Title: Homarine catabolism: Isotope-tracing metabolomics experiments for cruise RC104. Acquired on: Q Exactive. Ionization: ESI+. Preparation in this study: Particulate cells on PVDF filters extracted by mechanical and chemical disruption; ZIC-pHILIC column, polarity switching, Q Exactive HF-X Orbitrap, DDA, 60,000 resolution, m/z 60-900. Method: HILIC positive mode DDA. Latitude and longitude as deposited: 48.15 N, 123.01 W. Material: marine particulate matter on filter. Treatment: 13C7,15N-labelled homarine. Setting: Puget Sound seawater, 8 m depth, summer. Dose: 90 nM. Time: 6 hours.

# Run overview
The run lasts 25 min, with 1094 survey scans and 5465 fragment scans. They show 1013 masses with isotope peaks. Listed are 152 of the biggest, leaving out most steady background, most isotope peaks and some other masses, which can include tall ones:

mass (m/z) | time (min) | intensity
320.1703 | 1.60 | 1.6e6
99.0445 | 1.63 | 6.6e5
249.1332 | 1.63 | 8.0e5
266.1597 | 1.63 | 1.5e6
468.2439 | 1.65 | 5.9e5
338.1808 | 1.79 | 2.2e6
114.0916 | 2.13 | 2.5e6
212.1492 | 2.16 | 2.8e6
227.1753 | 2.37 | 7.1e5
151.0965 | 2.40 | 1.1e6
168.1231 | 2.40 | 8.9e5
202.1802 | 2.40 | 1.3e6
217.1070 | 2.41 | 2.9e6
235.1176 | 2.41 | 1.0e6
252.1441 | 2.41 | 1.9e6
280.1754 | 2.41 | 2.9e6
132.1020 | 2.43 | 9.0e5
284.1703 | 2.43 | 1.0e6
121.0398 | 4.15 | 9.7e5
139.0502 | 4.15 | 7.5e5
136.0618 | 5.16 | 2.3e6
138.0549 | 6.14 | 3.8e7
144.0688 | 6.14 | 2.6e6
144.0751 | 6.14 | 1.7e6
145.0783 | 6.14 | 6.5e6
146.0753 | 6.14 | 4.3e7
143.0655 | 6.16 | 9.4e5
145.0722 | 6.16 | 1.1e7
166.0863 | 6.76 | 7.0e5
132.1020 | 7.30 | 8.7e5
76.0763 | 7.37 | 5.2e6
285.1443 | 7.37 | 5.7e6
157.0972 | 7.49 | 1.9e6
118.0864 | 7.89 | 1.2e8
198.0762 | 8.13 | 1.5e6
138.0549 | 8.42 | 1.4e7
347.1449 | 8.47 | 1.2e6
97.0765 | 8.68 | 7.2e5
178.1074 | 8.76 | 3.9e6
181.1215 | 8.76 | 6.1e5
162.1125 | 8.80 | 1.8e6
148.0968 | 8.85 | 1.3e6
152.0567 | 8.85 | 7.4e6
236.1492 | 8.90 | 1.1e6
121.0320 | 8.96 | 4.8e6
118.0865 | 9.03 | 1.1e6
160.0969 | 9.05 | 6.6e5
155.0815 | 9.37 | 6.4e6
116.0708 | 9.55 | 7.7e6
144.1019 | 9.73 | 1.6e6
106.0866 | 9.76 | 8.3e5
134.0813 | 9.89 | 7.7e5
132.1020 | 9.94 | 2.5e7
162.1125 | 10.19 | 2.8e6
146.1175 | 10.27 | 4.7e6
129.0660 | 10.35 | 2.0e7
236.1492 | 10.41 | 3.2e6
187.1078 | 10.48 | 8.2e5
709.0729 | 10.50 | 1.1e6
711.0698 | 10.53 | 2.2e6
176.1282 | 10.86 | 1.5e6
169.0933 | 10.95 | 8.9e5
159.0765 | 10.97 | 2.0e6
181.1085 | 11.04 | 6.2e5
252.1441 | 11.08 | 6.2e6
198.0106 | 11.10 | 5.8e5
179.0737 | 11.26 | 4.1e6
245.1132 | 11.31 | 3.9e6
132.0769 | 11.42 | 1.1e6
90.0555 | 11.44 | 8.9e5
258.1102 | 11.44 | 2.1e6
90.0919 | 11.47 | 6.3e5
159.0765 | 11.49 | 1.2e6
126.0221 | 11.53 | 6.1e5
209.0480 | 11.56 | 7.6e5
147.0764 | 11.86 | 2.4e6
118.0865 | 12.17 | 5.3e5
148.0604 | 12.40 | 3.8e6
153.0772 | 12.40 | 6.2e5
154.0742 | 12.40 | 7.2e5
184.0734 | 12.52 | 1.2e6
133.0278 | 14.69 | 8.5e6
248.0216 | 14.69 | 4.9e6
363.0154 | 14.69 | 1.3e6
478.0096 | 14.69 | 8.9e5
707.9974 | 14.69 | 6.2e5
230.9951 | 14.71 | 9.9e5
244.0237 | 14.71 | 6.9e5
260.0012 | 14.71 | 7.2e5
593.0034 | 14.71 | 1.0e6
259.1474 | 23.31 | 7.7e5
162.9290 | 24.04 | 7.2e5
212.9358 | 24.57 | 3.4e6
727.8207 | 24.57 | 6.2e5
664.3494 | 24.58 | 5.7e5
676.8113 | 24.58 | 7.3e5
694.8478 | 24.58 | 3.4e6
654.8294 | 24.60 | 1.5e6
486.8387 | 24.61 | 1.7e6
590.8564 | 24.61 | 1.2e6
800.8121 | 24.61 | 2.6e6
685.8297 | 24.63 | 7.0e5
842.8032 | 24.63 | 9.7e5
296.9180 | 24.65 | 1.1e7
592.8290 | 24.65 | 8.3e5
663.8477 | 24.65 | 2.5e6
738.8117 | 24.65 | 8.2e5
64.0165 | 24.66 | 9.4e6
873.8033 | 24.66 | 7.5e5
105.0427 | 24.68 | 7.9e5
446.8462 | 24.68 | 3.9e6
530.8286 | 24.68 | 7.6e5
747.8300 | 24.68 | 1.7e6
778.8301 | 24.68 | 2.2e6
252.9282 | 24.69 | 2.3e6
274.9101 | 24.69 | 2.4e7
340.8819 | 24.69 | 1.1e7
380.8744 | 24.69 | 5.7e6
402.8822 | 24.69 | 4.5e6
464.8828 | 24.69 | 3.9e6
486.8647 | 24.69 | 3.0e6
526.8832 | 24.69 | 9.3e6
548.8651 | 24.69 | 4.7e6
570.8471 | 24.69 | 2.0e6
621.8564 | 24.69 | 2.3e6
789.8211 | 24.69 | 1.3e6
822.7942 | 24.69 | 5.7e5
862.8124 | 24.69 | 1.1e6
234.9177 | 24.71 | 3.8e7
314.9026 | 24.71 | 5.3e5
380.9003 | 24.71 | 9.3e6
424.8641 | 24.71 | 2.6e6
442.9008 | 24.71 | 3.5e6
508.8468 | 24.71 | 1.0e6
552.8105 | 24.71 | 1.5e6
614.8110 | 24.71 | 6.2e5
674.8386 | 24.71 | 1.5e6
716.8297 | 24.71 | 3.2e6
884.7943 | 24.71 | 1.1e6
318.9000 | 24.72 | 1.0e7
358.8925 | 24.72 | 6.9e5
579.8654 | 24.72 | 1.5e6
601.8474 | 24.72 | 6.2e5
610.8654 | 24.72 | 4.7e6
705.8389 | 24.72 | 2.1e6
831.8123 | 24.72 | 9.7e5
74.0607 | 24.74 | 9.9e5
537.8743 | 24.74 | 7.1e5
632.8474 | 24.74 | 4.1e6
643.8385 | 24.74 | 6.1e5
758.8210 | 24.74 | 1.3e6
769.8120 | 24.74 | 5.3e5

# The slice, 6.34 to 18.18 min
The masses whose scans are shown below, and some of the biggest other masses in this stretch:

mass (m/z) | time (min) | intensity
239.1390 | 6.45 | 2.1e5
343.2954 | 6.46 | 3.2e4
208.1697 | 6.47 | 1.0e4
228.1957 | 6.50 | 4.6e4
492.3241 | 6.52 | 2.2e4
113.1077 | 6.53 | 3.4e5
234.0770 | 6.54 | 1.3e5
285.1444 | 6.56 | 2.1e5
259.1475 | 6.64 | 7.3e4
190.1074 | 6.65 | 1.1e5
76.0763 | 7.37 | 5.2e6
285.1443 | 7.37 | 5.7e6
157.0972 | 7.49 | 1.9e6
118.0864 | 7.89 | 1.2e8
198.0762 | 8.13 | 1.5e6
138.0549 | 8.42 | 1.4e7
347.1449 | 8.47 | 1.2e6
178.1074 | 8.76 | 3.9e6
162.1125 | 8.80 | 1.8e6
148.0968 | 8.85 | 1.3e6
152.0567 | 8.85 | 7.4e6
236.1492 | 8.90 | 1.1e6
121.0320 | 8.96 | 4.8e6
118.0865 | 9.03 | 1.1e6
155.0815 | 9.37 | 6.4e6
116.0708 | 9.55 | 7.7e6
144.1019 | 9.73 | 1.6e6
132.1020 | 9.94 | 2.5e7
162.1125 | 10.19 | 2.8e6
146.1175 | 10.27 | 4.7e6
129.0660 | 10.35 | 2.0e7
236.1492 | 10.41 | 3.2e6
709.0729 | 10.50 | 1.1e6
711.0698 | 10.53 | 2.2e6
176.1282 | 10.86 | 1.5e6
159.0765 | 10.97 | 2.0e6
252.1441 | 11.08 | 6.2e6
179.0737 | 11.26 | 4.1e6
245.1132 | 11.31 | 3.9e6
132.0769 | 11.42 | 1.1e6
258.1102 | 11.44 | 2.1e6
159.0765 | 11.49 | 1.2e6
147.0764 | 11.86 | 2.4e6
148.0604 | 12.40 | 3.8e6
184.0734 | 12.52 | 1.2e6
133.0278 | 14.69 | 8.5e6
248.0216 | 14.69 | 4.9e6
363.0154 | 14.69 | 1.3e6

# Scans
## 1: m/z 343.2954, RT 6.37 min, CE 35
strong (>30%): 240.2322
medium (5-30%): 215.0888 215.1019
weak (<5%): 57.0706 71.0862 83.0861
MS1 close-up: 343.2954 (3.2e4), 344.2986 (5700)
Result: Composition C19H39N2O3+; not identified further. Likely class: Carboxylic acids and derivatives.
Assigned peaks: 240.2322 C15H30NO+

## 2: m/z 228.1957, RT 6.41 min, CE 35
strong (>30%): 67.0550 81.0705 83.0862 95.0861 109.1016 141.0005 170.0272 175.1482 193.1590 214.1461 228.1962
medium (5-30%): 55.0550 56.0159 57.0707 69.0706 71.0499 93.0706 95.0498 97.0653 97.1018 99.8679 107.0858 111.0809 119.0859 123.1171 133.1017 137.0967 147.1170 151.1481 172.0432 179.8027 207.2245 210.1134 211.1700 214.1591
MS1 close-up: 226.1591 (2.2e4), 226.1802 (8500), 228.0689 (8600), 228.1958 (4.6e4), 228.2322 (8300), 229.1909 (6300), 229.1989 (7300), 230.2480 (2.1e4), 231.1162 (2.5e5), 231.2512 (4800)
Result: Composition C13H26NO2+; not identified further.
Assigned peaks: 228.1962 precursor | 211.1700 C13H23O2+ (NH3 lost) | 193.1590 C13H21O+ (H2O + NH3 lost) | 175.1482 C13H19+ (2 H2O + NH3 lost) | 151.1481 C11H19+ (C2H7NO2 lost) | 147.1170 C11H15+ | 133.1017 C10H13+ | 123.1171 C9H15+ | 119.0859 C9H11+ | 111.0809 C7H11O+ | 109.1016 C8H13+ | 107.0858 C8H11+ | 97.1018 C7H13+ | 97.0653 C6H9O+ | 95.0861 C7H11+ | 95.0498 C6H7O+ | 93.0706 C7H9+ | 83.0862 C6H11+ | 81.0705 C6H9+ | 71.0499 C4H7O+ | 69.0706 C5H9+ | 67.0550 C5H7+ | 57.0707 C4H9+ | 55.0550 C4H7+

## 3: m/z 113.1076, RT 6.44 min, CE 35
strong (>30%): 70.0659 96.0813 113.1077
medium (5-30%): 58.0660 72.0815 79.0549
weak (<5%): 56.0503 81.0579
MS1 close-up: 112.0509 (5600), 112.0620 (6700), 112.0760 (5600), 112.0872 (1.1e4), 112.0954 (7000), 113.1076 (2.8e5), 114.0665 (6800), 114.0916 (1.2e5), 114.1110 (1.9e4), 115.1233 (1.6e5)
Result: Likely formula C6H12N2 ([M+H]+, ion C6H13N2+).
Assigned peaks: 113.1077 precursor | 96.0813 C6H10N+ (NH3 lost) | 72.0815 C4H10N+ (C2H3N lost) | 70.0659 C4H8N+ (C2H5N lost) | 58.0660 C3H8N+ (C3H5N lost) | 56.0503 C3H6N+ (C3H7N lost)

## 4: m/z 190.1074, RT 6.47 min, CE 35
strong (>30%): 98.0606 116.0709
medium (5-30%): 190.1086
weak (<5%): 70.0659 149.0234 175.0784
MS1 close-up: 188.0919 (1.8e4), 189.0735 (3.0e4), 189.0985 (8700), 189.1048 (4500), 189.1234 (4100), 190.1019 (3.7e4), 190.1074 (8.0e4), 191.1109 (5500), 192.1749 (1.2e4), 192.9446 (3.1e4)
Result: Composition C8H16NO4+; not identified further. Likely class: Carboxylic acids and derivatives.
Assigned peaks: 190.1086 precursor | 116.0709 C5H10NO2+ (C3H6O2 lost) | 98.0606 C5H8NO+ (C3H8O3 lost)

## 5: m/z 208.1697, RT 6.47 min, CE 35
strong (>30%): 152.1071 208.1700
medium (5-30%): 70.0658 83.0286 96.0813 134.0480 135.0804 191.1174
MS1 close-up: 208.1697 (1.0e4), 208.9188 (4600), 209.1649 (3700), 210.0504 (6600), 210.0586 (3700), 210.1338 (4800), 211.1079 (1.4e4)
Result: Composition C13H22NO+; not identified further.
Possible structures for C13H21NO [M+H]+ (probability): 4-[2-(tert-butylamino)ethyl]-2-methylphenol, Cc1cc(CCNC(C)(C)C)ccc1O: 11% | 4-[3-(tert-butylamino)propyl]phenol, CC(C)(C)NCCCc1ccc(O)cc1: 6% | not listed: 83%
Assigned peaks: 208.1700 precursor | 152.1071 C9H14NO+ (C4H8 lost) | 135.0804 C9H11O+ (C4H11N lost) | 96.0813 C6H10N+ | 70.0658 C4H8N+

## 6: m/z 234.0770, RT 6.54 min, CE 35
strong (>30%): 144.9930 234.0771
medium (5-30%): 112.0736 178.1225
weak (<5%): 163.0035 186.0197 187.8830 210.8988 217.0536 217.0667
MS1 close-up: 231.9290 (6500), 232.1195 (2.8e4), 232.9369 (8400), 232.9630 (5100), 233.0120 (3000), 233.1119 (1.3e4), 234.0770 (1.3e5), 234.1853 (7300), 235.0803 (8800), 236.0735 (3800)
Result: [M+Na]+ of C7H17NO4S; best candidate, uncertain: C[N+](C)(CCO)CCCS(=O)(=O)[O-]. Likely class: Organic sulfonic acids and derivatives.
Possible structures for C7H17NO4S [M+Na]+ (probability): C[N+](C)(CCO)CCCS(=O)(=O)[O-]: 54% | not listed: 46%
Assigned peaks: 234.0771 precursor | 163.0035 C3H8NaO4S+ (C4H9N lost) | 144.9930 C3H6NaO3S+ (C4H11NO lost) | 112.0736 C4H11NNaO+

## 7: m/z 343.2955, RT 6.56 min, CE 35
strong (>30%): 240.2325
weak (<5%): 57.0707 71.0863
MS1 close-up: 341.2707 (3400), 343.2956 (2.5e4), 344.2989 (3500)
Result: [M]+, C19H39N2O3, CCCCCCCCCCCC(=O)NCCC[N+](C)(C)CC(=O)O, Lauramidopropyl betaine [level 2] The spectrum does not place double bonds or branches. Class: Organic acids and derivatives / Carboxylic acids and derivatives.
Assigned peaks: 240.2325 C15H30NO+ | 71.0863 C5H11+ | 57.0707 C4H9+

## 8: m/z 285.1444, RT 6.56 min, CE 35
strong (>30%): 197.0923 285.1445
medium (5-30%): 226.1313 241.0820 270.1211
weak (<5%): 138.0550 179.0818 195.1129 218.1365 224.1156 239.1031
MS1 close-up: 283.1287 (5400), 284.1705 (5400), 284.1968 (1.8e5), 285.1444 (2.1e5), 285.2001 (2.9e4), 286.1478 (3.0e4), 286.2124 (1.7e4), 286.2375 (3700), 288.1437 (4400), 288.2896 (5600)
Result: Neutral formula C13H20N2O5 ([M+H]+); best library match Palythene, SMILES CC=CNC1=C(OC)C(=NCC(=O)O)CC(O)(CO)C1. Could also be CCC=NC1=C(OC)C(=NCC(=O)O)CC(O)(CO)C1. Compound class: Organic acids and derivatives > Carboxylic acids and derivatives.
Assigned peaks: 285.1445 precursor | 270.1211 C12H18N2O5+• | 241.0820 C10H13N2O5+ (C3H8 lost) | 239.1031 C11H15N2O4+ (C2H6O lost) | 226.1313 C11H18N2O3+• | 197.0923 C9H13N2O3+ (C4H8O2 lost) | 195.1129 C10H15N2O2+ (C3H6O3 lost) | 179.0818 C9H11N2O2+ | 138.0550 C7H8NO2+

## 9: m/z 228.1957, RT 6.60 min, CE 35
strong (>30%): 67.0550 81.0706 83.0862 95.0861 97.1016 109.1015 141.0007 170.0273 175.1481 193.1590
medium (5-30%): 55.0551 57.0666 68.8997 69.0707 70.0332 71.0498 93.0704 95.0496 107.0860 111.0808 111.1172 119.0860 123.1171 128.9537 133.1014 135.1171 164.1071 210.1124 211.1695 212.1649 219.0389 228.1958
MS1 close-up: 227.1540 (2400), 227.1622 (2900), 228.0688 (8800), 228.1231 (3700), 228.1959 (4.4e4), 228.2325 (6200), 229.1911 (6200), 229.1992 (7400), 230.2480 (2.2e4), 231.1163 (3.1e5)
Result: Composition C13H26NO2+; not identified further.
Assigned peaks: 228.1958 precursor | 212.1649 C12H22NO2+ (CH4 lost) | 211.1695 C13H23O2+ (NH3 lost) | 193.1590 C13H21O+ (H2O + NH3 lost) | 175.1481 C13H19+ (2 H2O + NH3 lost) | 135.1171 C10H15+ | 133.1014 C10H13+ | 123.1171 C9H15+ | 119.0860 C9H11+ | 111.1172 C8H15+ | 111.0808 C7H11O+ | 109.1015 C8H13+ | 107.0860 C8H11+ | 97.1016 C7H13+ | 95.0861 C7H11+ | 95.0496 C6H7O+ | 93.0704 C7H9+ | 83.0862 C6H11+ | 81.0706 C6H9+ | 71.0498 C4H7O+ | 69.0707 C5H9+ | 67.0550 C5H7+ | 55.0551 C4H7+

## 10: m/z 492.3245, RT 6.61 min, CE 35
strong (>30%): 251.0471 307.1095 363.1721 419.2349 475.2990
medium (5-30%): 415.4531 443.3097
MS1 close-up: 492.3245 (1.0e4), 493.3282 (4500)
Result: Likely formula C28H43O4P ([M+NH4]+, ion C28H47NO4P+). Likely class: Organic phosphoric acids and derivatives.
Possible structures for C28H43O4P [M+NH4]+ (probability): bis(2,4-ditert-butylphenyl) hydrogen phosphate, CC(C)(C)c1ccc(OP(=O)(O)Oc2ccc(C(C)(C)C)cc2C(C)(C)C)c(C(C)(C)C)c1: 54% | bis(2,6-ditert-butylphenyl) hydrogen phosphate, CC(C)(C)c1cccc(C(C)(C)C)c1OP(=O)(O)Oc1c(C(C)(C)C)cccc1C(C)(C)C: 4% | bis(3,5-ditert-butylphenyl) hydrogen phosphate, CC(C)(C)c1cc(OP(=O)(O)Oc2cc(C(C)(C)C)cc(C(C)(C)C)c2)cc(C(C)(C)C)c1: 3% | not listed: 39%
Assigned peaks: 475.2990 C28H44O4P+ (NH3 lost) | 419.2349 C24H36O4P+ (C4H11N lost) | 363.1721 C20H28O4P+ | 307.1095 C16H20O4P+ | 251.0471 C12H12O4P+

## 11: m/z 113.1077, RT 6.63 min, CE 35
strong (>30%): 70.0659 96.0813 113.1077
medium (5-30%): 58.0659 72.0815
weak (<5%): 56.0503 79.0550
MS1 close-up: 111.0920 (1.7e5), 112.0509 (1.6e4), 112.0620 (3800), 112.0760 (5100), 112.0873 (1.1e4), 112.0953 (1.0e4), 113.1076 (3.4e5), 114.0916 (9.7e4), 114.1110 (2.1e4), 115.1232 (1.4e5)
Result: Likely formula C6H12N2 ([M+H]+, ion C6H13N2+).
Assigned peaks: 113.1077 precursor | 96.0813 C6H10N+ (NH3 lost) | 72.0815 C4H10N+ (C2H3N lost) | 70.0659 C4H8N+ (C2H5N lost) | 58.0659 C3H8N+ (C3H5N lost)

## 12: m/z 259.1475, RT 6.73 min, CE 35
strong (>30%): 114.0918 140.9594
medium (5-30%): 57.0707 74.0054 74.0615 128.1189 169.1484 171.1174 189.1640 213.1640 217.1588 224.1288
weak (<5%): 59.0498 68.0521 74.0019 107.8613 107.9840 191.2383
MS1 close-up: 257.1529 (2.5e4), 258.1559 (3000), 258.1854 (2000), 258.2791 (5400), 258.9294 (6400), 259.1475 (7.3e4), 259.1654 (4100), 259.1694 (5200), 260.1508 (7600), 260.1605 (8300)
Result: Low-mass fragments fit 171.1174 C13H15+, 114.0918 C6H12NO+.

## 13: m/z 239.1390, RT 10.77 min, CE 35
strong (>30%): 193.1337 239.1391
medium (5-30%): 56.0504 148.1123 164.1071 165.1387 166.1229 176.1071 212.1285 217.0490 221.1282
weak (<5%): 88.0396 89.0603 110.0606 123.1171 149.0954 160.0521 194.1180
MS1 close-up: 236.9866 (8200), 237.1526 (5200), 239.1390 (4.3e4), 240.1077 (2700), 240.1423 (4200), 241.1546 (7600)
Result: Composition C12H19N2O3+; not identified further. Likely class: Carboxylic acids and derivatives.
Possible structures for C12H18N2O3 [M+H]+ (probability): O=C(O)C1C2CNCC(C2)C2CCCC(=O)N21: 4% | 2-amino-6-(2-formyl-5-methylpyrrol-1-yl)hexanoic acid, Cc1ccc(C=O)n1CCCCC(N)C(=O)O (in silico): 4% | O=C(O)C1CC2(CN1)CC1(CCCC1)NC2=O: 3% | not listed: 89%
Assigned peaks: 239.1391 precursor | 221.1282 C12H17N2O2+ (H2O lost) | 212.1285 C11H18NO3+ (HCN lost) | 194.1180 C11H16NO2+ (CH3NO lost) | 193.1337 C11H17N2O+ (CH2O2 lost) | 176.1071 C11H14NO+ (CH5NO2 lost) | 166.1229 C10H16NO+ (C2H3NO2 lost) | 165.1387 C10H17N2+ (C2H2O3 lost) | 164.1071 C10H14NO+ (C2H5NO2 lost) | 148.1123 C10H14N+ (C2H5NO3 lost) | 110.0606 C6H8NO+ | 56.0504 C3H6N+

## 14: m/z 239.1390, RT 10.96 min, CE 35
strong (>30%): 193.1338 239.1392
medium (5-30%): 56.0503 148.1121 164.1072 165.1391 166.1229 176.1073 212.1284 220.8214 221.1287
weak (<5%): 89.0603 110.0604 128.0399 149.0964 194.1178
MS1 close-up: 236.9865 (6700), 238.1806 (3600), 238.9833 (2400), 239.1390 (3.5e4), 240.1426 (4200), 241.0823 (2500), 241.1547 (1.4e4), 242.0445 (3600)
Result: Composition C12H19N2O3+; not identified further. Likely class: Carboxylic acids and derivatives.
Possible structures for C12H18N2O3 [M+H]+ (probability): O=C(O)C1C2CNCC(C2)C2CCCC(=O)N21: 4% | 2-amino-6-(2-formyl-5-methylpyrrol-1-yl)hexanoic acid, Cc1ccc(C=O)n1CCCCC(N)C(=O)O (in silico): 4% | O=C(O)C1CC2(CN1)CC1(CCCC1)NC2=O: 3% | not listed: 89%
Assigned peaks: 239.1392 precursor | 221.1287 C12H17N2O2+ (H2O lost) | 212.1284 C11H18NO3+ (HCN lost) | 193.1338 C11H17N2O+ (CH2O2 lost) | 176.1073 C11H14NO+ (CH5NO2 lost) | 166.1229 C10H16NO+ (C2H3NO2 lost) | 165.1391 C10H17N2+ (C2H2O3 lost) | 164.1072 C10H14NO+ (C2H5NO2 lost) | 148.1121 C10H14N+ (C2H5NO3 lost) | 110.0604 C6H8NO+ | 56.0503 C3H6N+

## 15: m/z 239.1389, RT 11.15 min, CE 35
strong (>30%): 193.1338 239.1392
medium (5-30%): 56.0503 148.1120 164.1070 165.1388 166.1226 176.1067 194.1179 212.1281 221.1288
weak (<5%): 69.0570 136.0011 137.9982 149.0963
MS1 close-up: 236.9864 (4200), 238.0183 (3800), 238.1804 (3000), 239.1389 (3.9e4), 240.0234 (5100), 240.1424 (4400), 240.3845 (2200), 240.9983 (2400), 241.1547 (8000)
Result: Composition C12H19N2O3+; not identified further. Likely class: Carboxylic acids and derivatives.
Possible structures for C12H18N2O3 [M+H]+ (probability): O=C(O)C1C2CNCC(C2)C2CCCC(=O)N21: 4% | 2-amino-6-(2-formyl-5-methylpyrrol-1-yl)hexanoic acid, Cc1ccc(C=O)n1CCCCC(N)C(=O)O (in silico): 4% | O=C(O)C1CC2(CN1)CC1(CCCC1)NC2=O: 3% | not listed: 89%
Assigned peaks: 239.1392 precursor | 221.1288 C12H17N2O2+ (H2O lost) | 212.1281 C11H18NO3+ (HCN lost) | 194.1179 C11H16NO2+ (CH3NO lost) | 193.1338 C11H17N2O+ (CH2O2 lost) | 176.1067 C11H14NO+ (CH5NO2 lost) | 166.1226 C10H16NO+ (C2H3NO2 lost) | 165.1388 C10H17N2+ (C2H2O3 lost) | 164.1070 C10H14NO+ (C2H5NO2 lost) | 149.0963 C10H13O+ (C2H6N2O2 lost) | 148.1120 C10H14N+ (C2H5NO3 lost) | 56.0503 C3H6N+

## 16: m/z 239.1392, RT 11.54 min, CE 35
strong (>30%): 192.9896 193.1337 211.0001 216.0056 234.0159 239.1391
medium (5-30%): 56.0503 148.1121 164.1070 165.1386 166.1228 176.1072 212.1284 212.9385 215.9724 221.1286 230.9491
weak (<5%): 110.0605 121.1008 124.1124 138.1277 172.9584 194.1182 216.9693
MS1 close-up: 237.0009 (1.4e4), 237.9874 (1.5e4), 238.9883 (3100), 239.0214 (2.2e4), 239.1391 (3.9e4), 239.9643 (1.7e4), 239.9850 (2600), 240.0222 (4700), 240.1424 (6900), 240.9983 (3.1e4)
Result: Tentative composition C12H19N2O3+. Some main peaks are unassigned, so the spectrum may be mixed.

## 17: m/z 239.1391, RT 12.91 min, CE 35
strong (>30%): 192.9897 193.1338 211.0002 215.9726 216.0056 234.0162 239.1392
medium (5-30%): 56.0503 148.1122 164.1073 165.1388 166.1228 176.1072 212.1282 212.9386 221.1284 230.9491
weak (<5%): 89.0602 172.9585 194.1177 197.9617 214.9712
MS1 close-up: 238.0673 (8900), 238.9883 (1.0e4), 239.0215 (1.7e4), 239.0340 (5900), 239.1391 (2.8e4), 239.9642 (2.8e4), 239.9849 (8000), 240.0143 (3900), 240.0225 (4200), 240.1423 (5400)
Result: Composition C12H19N2O3+; not identified further. This scan alone may not settle the call. Some main peaks are unassigned, so the spectrum may be mixed. The spectrum may be mixed.

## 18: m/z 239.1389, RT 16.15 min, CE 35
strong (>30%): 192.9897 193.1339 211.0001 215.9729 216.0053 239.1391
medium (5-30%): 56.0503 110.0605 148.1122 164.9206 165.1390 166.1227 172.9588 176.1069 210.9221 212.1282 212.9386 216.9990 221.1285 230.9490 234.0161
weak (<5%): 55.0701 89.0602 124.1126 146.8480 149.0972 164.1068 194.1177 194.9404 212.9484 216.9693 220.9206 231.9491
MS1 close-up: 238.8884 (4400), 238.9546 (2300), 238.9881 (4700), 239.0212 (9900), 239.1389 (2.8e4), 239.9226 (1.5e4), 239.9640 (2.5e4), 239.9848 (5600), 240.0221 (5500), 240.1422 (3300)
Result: Tentative composition C12H19N2O3+. This spectrum alone may not be enough to confirm it. Some main peaks are unassigned, so the spectrum may be mixed.

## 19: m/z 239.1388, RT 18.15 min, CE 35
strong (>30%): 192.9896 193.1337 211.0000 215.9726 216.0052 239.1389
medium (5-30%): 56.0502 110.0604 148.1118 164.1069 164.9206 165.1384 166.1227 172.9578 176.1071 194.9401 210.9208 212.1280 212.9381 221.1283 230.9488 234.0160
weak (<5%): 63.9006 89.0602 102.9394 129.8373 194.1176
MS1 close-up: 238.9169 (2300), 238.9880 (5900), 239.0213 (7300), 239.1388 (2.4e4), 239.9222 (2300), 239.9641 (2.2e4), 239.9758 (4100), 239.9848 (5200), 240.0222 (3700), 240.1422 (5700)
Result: Tentative composition C12H19N2O3+.

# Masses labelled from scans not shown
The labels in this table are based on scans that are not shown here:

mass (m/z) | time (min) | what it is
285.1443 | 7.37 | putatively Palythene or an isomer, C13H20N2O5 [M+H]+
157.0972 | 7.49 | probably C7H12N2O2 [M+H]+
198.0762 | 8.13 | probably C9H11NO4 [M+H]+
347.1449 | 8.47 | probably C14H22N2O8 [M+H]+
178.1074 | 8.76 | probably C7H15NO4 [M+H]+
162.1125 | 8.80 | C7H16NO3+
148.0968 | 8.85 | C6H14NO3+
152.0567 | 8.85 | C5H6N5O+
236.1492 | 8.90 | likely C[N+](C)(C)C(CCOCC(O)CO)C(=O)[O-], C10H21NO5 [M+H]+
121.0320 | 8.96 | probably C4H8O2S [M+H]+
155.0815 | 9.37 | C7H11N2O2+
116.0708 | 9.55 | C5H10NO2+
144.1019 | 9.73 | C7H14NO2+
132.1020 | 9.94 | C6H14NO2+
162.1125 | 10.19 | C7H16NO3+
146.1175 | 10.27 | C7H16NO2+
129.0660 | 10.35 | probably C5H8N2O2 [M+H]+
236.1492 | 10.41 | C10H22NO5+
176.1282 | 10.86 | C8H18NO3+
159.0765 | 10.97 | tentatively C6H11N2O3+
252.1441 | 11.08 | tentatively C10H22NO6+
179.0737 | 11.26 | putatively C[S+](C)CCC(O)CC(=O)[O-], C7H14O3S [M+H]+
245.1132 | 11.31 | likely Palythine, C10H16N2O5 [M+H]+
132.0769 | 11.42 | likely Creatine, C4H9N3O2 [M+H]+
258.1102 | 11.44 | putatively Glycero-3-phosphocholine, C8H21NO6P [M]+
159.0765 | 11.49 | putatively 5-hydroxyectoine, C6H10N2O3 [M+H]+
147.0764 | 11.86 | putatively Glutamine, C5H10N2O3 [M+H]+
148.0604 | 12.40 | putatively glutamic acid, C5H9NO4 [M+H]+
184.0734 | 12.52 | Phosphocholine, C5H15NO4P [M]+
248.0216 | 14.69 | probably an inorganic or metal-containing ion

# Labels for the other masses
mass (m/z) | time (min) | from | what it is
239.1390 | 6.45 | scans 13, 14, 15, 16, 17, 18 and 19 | C12H19N2O3+
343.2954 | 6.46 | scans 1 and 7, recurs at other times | putatively Lauramidopropyl betaine or an isomer, C19H39N2O3 [M]+, usually a lab contaminant (perhaps background, or a peak's tail)
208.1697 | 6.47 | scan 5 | C13H22NO+
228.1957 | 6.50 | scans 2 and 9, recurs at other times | C13H26NO2+ (perhaps background, or a peak's tail)
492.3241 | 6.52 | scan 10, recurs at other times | probably C28H43O4P [M+NH4]+ (perhaps background, or a peak's tail)
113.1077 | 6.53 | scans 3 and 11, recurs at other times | probably C6H12N2 [M+H]+ (perhaps background, or a peak's tail)
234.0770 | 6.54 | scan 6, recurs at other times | tentatively C[N+](C)(CCO)CCCS(=O)(=O)[O-], C7H17NO4S [M+Na]+, usually a lab contaminant (perhaps background, or a peak's tail)
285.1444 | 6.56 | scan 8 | putatively Palythene or an isomer, C13H20N2O5 [M+H]+
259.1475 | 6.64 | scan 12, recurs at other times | unknown (perhaps background, or a peak's tail)
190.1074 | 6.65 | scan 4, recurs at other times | C8H16NO4+ (perhaps background, or a peak's tail)
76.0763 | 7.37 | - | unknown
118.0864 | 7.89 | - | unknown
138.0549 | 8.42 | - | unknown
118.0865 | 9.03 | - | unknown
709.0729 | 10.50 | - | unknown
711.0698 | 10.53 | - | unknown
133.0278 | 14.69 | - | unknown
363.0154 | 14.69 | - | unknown